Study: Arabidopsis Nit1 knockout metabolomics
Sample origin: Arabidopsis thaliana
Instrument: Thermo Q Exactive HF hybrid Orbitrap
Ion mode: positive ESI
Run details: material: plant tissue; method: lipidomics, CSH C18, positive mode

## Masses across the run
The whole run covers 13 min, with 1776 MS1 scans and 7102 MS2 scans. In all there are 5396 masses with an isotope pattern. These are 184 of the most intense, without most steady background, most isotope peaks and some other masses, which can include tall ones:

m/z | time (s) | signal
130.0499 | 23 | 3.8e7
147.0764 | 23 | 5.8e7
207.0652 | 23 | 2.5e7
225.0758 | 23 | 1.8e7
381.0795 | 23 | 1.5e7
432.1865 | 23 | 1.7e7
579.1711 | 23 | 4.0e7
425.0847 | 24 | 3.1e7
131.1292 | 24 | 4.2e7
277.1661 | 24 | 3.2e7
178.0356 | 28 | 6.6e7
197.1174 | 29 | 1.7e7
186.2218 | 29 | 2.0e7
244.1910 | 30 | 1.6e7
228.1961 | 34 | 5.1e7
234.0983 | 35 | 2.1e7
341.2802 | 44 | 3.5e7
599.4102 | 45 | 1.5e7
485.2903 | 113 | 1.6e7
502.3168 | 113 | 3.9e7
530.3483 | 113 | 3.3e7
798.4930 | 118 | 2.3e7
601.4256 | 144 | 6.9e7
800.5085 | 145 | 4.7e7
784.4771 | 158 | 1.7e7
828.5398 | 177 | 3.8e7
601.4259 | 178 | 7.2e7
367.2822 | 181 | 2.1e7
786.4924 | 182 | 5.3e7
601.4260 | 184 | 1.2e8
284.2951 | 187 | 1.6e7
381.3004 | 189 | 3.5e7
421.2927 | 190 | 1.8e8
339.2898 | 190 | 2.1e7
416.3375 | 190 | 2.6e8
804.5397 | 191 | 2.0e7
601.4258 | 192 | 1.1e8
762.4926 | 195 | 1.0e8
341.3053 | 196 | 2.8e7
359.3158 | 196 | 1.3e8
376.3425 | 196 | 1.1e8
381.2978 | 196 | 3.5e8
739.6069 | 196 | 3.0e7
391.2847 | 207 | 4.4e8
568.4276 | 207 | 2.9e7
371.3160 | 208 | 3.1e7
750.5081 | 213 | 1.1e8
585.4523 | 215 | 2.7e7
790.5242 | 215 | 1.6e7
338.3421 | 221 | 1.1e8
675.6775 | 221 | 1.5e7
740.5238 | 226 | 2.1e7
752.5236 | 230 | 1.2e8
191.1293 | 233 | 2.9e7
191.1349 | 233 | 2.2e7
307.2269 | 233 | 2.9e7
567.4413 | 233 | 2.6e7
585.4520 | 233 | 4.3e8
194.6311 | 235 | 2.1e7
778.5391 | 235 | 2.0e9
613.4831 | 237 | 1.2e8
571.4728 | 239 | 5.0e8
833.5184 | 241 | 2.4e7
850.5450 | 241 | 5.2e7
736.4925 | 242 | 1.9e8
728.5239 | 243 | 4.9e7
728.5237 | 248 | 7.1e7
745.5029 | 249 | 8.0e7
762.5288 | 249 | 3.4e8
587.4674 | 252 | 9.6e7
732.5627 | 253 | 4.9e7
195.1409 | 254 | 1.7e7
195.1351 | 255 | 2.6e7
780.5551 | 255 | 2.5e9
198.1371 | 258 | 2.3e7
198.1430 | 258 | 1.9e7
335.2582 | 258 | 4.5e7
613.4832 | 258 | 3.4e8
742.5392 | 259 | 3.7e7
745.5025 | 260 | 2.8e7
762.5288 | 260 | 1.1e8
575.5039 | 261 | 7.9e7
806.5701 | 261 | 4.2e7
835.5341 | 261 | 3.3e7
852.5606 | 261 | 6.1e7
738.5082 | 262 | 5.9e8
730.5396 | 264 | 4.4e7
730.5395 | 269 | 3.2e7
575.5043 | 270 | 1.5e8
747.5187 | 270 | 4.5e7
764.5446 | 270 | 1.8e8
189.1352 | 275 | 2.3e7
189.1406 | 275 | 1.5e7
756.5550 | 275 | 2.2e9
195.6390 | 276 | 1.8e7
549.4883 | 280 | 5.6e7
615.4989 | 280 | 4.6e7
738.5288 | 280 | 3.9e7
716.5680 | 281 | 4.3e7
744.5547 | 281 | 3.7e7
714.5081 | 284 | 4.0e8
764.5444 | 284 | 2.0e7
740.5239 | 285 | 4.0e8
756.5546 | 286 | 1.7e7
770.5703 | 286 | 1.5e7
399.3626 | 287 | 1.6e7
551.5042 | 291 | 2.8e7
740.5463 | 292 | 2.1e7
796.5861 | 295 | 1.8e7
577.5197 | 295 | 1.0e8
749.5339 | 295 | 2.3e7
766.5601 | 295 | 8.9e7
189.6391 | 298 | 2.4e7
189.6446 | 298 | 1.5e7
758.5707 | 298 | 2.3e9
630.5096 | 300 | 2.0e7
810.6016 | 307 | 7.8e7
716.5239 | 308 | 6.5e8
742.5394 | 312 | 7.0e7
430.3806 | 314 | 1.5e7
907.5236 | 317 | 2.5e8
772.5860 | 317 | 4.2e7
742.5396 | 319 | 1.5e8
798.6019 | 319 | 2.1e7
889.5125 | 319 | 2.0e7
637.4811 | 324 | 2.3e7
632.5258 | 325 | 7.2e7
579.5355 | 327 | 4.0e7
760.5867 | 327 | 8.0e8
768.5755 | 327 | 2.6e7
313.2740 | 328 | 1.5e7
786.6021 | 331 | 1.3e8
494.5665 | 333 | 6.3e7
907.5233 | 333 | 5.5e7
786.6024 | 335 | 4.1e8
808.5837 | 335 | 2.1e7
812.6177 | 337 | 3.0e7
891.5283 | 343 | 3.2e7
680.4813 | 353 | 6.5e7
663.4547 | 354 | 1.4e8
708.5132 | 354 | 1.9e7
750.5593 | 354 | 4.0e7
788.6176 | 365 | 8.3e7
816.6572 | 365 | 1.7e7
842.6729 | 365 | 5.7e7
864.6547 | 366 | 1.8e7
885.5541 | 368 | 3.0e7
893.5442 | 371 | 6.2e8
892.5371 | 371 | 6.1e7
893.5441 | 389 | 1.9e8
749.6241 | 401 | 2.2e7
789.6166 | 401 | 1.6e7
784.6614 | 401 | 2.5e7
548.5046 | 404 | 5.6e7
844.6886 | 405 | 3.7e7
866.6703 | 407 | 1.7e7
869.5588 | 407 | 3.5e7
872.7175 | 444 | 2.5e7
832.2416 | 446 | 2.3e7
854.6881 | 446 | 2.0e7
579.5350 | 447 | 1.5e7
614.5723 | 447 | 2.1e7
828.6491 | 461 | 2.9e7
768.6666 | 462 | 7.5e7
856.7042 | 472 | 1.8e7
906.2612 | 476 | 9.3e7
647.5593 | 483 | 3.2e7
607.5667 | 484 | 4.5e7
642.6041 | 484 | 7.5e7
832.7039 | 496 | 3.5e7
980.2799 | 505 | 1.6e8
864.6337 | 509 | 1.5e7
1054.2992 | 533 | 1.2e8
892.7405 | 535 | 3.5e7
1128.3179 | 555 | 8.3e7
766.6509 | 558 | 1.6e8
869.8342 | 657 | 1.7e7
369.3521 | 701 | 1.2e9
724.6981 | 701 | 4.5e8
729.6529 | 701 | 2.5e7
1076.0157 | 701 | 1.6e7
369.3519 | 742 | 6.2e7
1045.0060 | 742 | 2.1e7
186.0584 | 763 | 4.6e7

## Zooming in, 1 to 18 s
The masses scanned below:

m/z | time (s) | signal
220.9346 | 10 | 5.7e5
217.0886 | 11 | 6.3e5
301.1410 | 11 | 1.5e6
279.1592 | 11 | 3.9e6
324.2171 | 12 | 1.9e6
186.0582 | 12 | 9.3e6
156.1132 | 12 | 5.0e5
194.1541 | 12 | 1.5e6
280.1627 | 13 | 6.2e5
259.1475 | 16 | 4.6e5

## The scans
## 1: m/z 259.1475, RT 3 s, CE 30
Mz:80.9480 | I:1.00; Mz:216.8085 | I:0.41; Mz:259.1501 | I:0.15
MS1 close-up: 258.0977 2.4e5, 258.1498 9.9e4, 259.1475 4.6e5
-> Tentative composition C12H23N2O2S+. This ion alone may not settle the call.

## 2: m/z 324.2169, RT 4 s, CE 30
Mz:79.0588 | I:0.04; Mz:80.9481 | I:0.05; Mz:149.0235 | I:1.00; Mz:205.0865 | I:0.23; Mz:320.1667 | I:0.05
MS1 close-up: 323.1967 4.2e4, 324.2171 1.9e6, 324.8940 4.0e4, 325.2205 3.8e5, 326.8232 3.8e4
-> Ion C18H30NO4+, likely [M+NH4]+ of C18H26O4; structure open. (p = 0.98). Likely class: Benzene and substituted derivatives.
Chance of each structure for C18H26O4 [M+NH4]+:
- 1-O-butyl 2-O-hexyl benzene-1,2-dicarboxylate, CCCCCCOC(=O)c1ccccc1C(=O)OCCCC, p=12%
- something else, p=88%

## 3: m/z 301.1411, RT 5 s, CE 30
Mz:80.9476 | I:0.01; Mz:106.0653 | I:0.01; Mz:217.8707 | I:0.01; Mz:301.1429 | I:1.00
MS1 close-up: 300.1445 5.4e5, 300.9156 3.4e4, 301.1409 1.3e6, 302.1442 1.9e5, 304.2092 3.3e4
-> Ion formula C16H22NaO4+; adduct and structure open. This ion alone may not settle the call.

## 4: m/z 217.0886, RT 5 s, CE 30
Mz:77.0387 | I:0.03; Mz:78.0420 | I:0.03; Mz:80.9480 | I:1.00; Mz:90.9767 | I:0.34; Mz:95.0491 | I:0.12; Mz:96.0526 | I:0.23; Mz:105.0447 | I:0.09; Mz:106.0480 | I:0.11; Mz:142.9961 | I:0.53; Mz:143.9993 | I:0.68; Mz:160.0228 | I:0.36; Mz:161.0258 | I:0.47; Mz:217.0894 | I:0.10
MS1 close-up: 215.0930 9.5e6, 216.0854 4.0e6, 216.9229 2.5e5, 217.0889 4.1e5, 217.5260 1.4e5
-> Mass differences fit C4H8 to 161.0258. Fragments with one fitting formula: 95.0491 C6H7O+. No confident formula. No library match. The spectrum may be mixed.

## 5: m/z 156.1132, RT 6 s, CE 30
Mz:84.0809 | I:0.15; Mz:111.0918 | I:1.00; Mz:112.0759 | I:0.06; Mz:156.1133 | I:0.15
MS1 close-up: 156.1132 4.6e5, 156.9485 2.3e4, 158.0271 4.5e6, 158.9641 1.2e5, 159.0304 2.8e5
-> Mass differences fit CH3NO to 111.0918. Ion C7H14N3O+, likely [M+H]+ of C7H13N3O; structure open. (p = 0.71) Likely class: Carboxylic acids and derivatives.

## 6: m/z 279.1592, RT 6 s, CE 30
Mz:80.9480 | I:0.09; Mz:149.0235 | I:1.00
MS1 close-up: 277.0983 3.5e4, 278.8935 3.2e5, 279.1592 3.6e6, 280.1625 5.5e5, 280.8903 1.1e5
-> Tentatively Dibutyl phthalate, CCCCOC(=O)c1ccccc1C(=O)OCCCC or a related isomer (C16H22O4, [M+H]+). (p = 0.52).
Chance of each structure for C16H22O4 [M+H]+:
- Dibutyl phthalate, CCCCOC(=O)c1ccccc1C(=O)OCCCC, p=47%
- Diisobutyl phthalate, CC(C)COC(=O)c1ccccc1C(=O)OCC(C)C, p=3%
- something else, p=50%

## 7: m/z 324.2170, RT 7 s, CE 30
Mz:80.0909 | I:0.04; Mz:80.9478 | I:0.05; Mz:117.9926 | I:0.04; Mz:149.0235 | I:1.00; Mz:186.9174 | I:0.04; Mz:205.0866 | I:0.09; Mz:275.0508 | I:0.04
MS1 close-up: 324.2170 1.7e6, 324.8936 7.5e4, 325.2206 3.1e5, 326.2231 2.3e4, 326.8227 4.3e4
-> Ion C18H30NO4+, likely [M+NH4]+ of C18H26O4; structure open. (p = 0.97). Likely class: Benzene and substituted derivatives.
Chance of each structure for C18H26O4 [M+NH4]+:
- 1-O-butyl 2-O-hexyl benzene-1,2-dicarboxylate, CCCCCCOC(=O)c1ccccc1C(=O)OCCCC, p=12%
- something else, p=88%

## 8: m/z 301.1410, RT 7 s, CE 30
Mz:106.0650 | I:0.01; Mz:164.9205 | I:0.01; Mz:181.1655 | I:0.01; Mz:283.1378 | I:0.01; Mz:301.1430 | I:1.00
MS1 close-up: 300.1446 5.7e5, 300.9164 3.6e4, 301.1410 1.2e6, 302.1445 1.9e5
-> Ion formula C16H22NaO4+; adduct and structure open. This ion alone may not settle the call.

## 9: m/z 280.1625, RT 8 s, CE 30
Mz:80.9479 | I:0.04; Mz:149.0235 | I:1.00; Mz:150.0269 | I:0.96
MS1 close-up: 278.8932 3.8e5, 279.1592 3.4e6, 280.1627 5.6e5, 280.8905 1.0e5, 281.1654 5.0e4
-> Ion C16H23O4+, likely [M+H]+ of C16H22O4; structure open. The selected precursor is its M+1 isotope peak. (p = 0.71)

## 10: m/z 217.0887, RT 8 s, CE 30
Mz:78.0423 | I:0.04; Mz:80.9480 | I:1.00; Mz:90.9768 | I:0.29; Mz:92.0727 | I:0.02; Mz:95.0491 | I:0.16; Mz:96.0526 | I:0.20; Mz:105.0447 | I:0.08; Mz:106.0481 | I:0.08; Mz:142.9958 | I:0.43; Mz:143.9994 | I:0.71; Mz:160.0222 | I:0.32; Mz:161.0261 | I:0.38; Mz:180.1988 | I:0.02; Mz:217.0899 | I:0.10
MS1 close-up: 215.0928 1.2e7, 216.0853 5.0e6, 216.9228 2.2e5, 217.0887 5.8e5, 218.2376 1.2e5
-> Mass differences fit C4H8 to 161.0261. Fragments with one fitting formula: 95.0491 C6H7O+. No confident formula. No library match.

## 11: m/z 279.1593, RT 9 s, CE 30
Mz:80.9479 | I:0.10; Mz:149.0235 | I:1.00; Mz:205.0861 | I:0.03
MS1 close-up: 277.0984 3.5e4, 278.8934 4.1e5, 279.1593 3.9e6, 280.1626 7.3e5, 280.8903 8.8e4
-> Ion C16H23O4+, likely [M+H]+ of C16H22O4; structure open. (p = 0.77).
Chance of each structure for C16H22O4 [M+H]+:
- Dibutyl phthalate, CCCCOC(=O)c1ccccc1C(=O)OCCCC, p=41%
- Diisobutyl phthalate, CC(C)COC(=O)c1ccccc1C(=O)OCC(C)C, p=6%
- Octyl hydrogen phthalate, CCCCCCCCOC(=O)c1ccccc1C(=O)O, p=5%
- something else, p=48%

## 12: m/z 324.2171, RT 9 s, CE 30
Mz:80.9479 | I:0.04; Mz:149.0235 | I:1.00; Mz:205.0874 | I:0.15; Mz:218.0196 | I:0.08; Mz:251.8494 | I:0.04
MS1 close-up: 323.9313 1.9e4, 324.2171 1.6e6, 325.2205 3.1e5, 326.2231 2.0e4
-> Ion C18H30NO4+, likely [M+NH4]+ of C18H26O4; structure open. (p = 0.98). Likely class: Benzene and substituted derivatives.
Chance of each structure for C18H26O4 [M+NH4]+:
- 1-O-butyl 2-O-hexyl benzene-1,2-dicarboxylate, CCCCCCOC(=O)c1ccccc1C(=O)OCCCC, p=12%
- something else, p=88%

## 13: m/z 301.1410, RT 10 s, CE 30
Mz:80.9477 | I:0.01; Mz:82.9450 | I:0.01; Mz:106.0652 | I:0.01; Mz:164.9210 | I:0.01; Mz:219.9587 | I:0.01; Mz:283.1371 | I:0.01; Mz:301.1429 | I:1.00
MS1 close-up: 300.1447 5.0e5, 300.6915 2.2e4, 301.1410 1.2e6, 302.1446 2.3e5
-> Ion formula C16H22NaO4+; adduct and structure open. This ion alone may not settle the call.

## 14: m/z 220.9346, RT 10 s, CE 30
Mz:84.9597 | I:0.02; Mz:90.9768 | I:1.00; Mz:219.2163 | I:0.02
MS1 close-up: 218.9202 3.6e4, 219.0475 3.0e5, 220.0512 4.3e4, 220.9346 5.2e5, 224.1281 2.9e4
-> Reads as inorganic or metal-containing ion. (p = 0.65)

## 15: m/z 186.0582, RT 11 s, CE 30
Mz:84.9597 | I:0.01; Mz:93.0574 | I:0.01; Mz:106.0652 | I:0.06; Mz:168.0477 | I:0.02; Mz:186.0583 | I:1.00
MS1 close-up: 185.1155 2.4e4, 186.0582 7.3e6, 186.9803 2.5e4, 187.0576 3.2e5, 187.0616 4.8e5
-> Mass differences fit H2O to 168.0477. Tentative composition C8H12NO2S+. This spectrum alone may not be enough to confirm it. (p = 0.59)

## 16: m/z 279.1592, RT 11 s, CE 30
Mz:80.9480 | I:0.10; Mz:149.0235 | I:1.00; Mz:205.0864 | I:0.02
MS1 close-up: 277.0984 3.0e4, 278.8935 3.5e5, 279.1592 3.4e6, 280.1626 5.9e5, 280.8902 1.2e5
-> Ion C16H23O4+, likely [M+H]+ of C16H22O4; structure open. (p = 1.00) Likely class: Benzene and substituted derivatives.

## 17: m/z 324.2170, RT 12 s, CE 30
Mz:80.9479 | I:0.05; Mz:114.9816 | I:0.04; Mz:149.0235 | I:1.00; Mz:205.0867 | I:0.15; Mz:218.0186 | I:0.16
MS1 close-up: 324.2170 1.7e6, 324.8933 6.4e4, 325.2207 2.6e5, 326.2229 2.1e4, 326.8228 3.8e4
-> Ion C18H30NO4+, likely [M+NH4]+ of C18H26O4; structure open. (p = 0.97). Likely class: Benzene and substituted derivatives.
Chance of each structure for C18H26O4 [M+NH4]+:
- 1-O-butyl 2-O-hexyl benzene-1,2-dicarboxylate, CCCCCCOC(=O)c1ccccc1C(=O)OCCCC, p=12%
- something else, p=88%

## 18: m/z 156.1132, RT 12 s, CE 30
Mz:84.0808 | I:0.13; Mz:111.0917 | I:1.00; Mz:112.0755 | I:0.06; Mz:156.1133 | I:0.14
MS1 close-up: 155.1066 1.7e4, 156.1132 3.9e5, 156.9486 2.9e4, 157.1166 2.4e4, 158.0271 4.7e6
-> Mass differences fit CH3NO to 111.0917. Fragments: 112.0755 C6H10NO+, 111.0917 C6H11N2+, 84.0808 C5H10N+. Ion C7H14N3O+, likely [M+H]+ of C7H13N3O; structure open. (p = 0.71) Likely class: Carboxylic acids and derivatives.

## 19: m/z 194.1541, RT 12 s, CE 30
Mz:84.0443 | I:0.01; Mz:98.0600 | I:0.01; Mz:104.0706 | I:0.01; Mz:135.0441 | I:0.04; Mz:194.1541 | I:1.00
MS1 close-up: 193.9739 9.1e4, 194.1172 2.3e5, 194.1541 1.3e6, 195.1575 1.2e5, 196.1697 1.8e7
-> Tentative composition C12H20NO+. This spectrum alone may not be enough to confirm it.

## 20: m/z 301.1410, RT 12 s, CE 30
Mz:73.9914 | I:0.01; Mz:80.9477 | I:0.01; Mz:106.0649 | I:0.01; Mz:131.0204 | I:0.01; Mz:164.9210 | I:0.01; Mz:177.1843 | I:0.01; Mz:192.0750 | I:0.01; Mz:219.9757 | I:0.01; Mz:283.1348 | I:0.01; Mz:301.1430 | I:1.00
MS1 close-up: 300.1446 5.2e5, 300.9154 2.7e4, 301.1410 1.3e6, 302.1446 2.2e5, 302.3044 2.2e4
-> Ion formula C16H22NaO4+; adduct and structure open. This ion alone may not settle the call.

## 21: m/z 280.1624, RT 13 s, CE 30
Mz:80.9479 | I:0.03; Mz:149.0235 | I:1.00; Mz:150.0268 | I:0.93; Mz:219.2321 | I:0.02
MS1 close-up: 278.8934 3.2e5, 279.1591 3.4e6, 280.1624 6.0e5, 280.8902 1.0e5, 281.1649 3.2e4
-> Ion C16H23O4+, likely [M+H]+ of C16H22O4; structure open. (p = 0.76) Likely class: Benzene and substituted derivatives. The selected precursor is its M+1 isotope peak.

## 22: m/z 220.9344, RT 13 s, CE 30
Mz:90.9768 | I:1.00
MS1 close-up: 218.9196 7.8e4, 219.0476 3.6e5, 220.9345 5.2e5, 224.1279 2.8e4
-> Reads as inorganic or metal-containing ion. (p = 0.65)

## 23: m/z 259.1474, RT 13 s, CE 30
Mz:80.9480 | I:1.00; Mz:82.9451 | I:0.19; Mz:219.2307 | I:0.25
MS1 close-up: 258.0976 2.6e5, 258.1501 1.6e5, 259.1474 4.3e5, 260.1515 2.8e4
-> Tentative composition C12H23N2O2S+. This ion alone may not settle the call.

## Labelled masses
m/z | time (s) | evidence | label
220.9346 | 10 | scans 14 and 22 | probably an inorganic or metal-containing ion
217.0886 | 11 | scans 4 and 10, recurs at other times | unknown (perhaps background, or a peak's tail)
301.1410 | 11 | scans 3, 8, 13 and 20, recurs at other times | probably C16H22NaO4+ (perhaps background, or a peak's tail)
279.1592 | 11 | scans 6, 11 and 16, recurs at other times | tentatively Dibutyl phthalate or an isomer, C16H22O4 [M+H]+, usually a lab contaminant (perhaps background, or a peak's tail)
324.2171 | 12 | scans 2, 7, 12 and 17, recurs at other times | probably C18H26O4 [M+NH4]+ (perhaps background, or a peak's tail)
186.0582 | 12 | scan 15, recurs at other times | tentatively C8H12NO2S+ (perhaps background, or a peak's tail)
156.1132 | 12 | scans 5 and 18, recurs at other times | probably C7H13N3O [M+H]+ (perhaps background, or a peak's tail)
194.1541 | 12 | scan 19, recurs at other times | tentatively C12H20NO+ (perhaps background, or a peak's tail)
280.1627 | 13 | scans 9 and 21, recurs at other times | perhaps an isotope peak of C16H23O4+ (perhaps background, or a peak's tail)
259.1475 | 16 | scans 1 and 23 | tentatively C12H23N2O2S+